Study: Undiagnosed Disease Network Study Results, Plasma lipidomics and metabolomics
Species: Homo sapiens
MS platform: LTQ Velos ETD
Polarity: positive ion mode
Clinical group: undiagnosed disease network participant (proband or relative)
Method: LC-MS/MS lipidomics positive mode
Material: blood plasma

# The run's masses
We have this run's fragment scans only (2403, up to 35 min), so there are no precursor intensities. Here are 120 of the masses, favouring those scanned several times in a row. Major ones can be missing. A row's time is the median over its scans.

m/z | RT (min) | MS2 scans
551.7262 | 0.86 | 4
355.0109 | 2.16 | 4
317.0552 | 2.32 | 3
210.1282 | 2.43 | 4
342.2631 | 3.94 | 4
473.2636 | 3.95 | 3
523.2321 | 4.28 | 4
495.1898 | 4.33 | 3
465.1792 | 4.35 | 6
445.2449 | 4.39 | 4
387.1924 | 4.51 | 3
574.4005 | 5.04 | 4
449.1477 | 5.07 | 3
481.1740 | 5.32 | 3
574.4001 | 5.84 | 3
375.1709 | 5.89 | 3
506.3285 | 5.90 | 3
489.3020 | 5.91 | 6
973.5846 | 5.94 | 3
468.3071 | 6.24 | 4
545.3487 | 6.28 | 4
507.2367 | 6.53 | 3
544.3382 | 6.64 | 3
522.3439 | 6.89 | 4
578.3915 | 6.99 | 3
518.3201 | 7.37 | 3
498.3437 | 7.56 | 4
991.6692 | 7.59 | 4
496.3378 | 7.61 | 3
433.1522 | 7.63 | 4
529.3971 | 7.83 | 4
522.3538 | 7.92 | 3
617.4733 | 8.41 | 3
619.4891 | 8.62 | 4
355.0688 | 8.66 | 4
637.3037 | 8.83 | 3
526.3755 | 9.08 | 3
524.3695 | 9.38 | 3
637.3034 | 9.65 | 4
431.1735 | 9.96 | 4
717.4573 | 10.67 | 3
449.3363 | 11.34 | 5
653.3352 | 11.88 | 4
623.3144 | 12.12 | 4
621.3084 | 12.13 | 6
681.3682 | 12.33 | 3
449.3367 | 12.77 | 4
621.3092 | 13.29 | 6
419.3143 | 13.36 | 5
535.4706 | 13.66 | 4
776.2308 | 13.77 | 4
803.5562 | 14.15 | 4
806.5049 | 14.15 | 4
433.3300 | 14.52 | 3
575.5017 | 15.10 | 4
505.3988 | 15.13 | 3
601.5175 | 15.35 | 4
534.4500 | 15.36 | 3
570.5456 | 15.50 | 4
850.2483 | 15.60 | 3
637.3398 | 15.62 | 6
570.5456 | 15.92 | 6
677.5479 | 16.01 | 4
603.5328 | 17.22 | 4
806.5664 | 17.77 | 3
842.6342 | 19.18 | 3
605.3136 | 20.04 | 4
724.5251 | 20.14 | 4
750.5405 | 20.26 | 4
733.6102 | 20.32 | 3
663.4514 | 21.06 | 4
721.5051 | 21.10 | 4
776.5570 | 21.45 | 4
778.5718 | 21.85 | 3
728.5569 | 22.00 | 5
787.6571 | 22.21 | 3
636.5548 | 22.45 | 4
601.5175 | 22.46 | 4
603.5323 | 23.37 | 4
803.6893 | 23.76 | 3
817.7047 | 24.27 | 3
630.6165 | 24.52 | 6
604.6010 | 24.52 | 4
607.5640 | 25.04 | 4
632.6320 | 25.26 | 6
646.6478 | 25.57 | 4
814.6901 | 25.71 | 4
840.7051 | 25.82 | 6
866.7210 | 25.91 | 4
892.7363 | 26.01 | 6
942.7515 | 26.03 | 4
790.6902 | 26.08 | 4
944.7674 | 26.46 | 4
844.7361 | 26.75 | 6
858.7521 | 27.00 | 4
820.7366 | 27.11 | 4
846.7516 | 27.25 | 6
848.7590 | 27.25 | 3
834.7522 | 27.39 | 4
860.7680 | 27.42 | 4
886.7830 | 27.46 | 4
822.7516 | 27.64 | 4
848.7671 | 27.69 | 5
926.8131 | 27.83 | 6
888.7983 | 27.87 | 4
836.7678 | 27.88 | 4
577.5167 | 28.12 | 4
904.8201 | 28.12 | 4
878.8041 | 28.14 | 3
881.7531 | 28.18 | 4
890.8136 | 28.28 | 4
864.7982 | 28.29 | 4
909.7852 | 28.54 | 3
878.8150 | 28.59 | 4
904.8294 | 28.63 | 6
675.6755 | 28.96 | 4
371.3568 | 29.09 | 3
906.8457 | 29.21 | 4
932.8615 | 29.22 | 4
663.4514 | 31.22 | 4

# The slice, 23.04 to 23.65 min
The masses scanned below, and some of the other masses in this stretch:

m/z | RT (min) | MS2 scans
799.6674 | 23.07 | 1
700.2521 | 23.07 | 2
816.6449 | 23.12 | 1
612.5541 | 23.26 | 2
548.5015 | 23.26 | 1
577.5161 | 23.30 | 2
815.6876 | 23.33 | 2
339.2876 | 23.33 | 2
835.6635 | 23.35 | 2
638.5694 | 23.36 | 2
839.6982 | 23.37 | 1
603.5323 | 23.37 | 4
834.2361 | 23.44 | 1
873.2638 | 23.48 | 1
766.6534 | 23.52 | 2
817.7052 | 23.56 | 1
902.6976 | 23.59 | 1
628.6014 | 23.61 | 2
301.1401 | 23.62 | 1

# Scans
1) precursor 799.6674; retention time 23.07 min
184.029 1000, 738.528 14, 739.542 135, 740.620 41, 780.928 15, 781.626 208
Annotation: C46H92N2O6P+; most likely C46H91N2O6P as [M+H]+. No structure assigned. A better scan would help confirm this.
Assigned peaks: 184.029 C8H9O3P+•

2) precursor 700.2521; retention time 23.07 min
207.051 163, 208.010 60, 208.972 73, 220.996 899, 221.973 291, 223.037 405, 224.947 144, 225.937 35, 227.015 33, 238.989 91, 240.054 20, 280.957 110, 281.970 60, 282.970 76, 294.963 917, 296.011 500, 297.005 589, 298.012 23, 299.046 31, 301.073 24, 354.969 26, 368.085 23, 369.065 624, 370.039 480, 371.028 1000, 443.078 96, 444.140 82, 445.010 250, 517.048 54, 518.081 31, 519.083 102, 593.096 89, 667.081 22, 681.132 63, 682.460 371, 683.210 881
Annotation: Reads as siloxane background ion. A better scan would help confirm this.

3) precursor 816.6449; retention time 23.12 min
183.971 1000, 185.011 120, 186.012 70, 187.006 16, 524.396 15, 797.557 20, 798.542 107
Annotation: Best ion formula, uncertain: C46H91NO8P+. Some main peaks are unassigned, so the spectrum may be mixed.

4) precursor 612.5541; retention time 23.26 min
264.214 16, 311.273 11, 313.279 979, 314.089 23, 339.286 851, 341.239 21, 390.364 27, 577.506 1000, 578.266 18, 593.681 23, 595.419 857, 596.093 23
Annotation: Composition C37H74NO5+; not identified further.

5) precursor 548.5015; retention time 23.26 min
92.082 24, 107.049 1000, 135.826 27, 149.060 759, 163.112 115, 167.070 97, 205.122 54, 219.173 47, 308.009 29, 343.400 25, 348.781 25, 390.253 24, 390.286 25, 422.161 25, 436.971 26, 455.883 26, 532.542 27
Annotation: [M+NH4]+ of C35H62O3; probably Irganox 1076, CCCCCCCCCCCCCCCCCCOC(=O)CCc1cc(C(C)(C)C)c(O)c(C(C)(C)C)c1 or a near isomer. Class: Fatty Acyls.
Assigned peaks: 107.049 C7H7O+; 149.060 C9H9O2+; 163.112 C11H15O+; 167.070 C9H11O3+; 205.122 C13H17O2+

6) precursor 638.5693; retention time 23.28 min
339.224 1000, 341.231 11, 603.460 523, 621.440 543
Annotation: Composition C39H76NO5+; not identified further. A better scan would help confirm this. Some main peaks are unassigned, so the spectrum may be mixed.

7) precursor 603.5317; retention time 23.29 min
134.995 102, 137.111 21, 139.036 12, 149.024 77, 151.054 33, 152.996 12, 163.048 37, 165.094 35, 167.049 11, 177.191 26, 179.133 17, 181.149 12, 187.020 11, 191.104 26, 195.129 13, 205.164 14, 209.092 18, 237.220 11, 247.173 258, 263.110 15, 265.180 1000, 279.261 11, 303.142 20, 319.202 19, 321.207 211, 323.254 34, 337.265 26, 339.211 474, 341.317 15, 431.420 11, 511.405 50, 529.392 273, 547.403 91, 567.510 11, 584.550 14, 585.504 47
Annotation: C39H71O4+; most likely C39H72O5 as [M+H-H2O]+. No structure assigned. Class: Glycerolipids. A better scan would help confirm this.
Assigned peaks: 149.024 C8H5O3+; 265.180 C16H25O3+; 321.207 C19H29O4+

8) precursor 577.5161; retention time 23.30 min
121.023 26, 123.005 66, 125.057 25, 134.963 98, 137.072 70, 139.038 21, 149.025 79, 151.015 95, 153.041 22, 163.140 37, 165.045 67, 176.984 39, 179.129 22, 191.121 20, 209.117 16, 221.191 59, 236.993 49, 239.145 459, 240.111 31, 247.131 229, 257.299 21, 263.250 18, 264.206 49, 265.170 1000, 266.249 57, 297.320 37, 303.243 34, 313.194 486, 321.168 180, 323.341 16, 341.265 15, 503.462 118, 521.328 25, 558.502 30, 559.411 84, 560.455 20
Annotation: Composition C37H69O4+; not identified further. A better scan would help confirm this.

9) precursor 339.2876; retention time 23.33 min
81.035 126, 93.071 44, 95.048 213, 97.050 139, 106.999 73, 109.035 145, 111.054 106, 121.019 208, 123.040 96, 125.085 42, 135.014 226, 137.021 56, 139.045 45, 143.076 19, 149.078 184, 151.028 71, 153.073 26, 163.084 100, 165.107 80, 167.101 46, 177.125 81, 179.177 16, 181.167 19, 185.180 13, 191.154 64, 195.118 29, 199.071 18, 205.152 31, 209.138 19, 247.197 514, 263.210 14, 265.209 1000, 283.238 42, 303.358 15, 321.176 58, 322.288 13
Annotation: Composition C21H39O3+; not identified further. A better scan would help confirm this. Some main peaks are unassigned, so the spectrum may be mixed.

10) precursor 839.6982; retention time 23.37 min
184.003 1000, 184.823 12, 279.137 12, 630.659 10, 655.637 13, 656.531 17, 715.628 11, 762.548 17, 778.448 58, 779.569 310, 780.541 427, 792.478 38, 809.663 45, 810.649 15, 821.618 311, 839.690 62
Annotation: Composition C49H96N2O6P+; not identified further. A better scan would help confirm this. Some main peaks are unassigned, so the spectrum may be mixed.

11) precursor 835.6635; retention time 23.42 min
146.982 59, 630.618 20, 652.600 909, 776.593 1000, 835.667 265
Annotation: Likely the lipid SM 42:2;O2 (C47H93N2O6P, [M+Na]+).
Assigned peaks: 146.982 C2H5NaO4P+; 776.593 C44H84NNaO6P+; 835.667 C47H93N2NaO6P+ precursor

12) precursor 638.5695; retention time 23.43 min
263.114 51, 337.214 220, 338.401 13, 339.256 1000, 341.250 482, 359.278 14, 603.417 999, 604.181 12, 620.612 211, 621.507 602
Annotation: Best ion formula, uncertain: C39H76NO5+. Some main peaks are unassigned, so the spectrum may be mixed.

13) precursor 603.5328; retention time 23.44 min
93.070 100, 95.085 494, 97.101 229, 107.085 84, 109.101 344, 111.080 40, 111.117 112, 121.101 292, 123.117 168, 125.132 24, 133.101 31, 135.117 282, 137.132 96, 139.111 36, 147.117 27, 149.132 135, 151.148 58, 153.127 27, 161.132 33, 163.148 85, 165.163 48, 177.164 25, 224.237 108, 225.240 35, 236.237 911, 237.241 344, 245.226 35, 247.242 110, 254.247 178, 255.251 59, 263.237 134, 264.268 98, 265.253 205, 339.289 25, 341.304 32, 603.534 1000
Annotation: Composition C39H71O4+; not identified further. Class: Glycerolipids.
Assigned peaks: 93.070 C7H9+; 95.085 C7H11+; 97.101 C7H13+; 107.085 C8H11+; 109.101 C8H13+; 111.080 C7H11O+; 111.117 C8H15+; 121.101 C9H13+; 123.117 C9H15+; 135.117 C10H15+; 137.132 C10H17+; 149.132 C11H17+; 151.148 C11H19+; 163.148 C12H19+; 165.163 C12H21+; 247.242 C18H31+; 263.237 C18H31O+; 265.253 C18H33O+; 603.534 C39H71O4+ precursor

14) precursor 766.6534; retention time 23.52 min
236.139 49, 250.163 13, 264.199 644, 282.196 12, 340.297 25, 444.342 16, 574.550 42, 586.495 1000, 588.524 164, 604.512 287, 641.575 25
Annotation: Composition C46H88NO7+; not identified further. A better scan would help confirm this. Some main peaks are unassigned, so the spectrum may be mixed.

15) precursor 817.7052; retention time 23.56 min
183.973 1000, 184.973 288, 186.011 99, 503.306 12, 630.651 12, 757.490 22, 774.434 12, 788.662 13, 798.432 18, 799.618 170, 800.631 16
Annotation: Best ion formula, uncertain: C47H96N2O6P+. The selected precursor is its M+2 isotope peak.

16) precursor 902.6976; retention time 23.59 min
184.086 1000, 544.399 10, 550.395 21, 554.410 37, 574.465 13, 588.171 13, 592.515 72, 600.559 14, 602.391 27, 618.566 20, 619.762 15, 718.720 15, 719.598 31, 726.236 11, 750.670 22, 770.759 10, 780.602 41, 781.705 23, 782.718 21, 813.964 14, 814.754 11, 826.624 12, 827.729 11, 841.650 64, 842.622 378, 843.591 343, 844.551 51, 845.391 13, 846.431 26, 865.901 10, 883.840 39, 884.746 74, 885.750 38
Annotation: Best ion formula, uncertain: C54H97NO7P+. A better scan would help confirm this.

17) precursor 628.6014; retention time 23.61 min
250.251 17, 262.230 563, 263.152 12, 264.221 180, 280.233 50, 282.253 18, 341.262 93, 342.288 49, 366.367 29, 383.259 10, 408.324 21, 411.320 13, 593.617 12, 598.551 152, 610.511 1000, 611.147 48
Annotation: Composition C42H78NO2+; not identified further. A better scan would help confirm this. Some main peaks are unassigned, so the spectrum may be mixed.

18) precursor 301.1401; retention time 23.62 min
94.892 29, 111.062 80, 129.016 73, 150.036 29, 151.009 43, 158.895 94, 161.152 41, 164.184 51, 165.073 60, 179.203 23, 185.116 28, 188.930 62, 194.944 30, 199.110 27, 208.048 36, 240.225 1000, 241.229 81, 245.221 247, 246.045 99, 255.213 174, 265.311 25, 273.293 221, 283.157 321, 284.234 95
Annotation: Composition C16H22NaO4+; not identified further. Another ion of the same compound would help confirm this.

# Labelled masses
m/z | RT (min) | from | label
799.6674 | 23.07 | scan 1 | probably C46H91N2O6P [M+H]+
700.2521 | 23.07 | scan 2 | probably a siloxane background ion
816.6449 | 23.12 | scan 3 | tentatively C46H91NO8P+ (the spectrum may be mixed)
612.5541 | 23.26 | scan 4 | probably C37H74NO5+
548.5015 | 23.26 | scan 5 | likely Irganox 1076 or an isomer, C35H62O3 [M+NH4]+, usually a lab contaminant
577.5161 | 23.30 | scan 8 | probably C37H69O4+
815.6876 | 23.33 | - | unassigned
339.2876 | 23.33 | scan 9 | probably C21H39O3+ (the spectrum may be mixed)
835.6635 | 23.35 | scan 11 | likely SM 42:2;O2, C47H93N2O6P [M+Na]+
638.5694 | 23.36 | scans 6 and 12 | probably C39H76NO5+ (the spectrum may be mixed)
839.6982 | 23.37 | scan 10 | probably C49H96N2O6P+ (the spectrum may be mixed)
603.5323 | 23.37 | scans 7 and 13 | probably C39H72O5 [M+H-H2O]+
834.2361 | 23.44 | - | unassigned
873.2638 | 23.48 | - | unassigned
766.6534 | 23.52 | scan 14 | probably C46H88NO7+ (the spectrum may be mixed)
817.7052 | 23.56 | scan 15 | perhaps an isotope peak of C47H96N2O6P+
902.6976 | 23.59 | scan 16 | tentatively C54H97NO7P+
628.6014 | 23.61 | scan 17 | probably C42H78NO2+ (the spectrum may be mixed)
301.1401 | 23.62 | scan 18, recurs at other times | probably C16H22NaO4+ (perhaps background, or a peak's tail)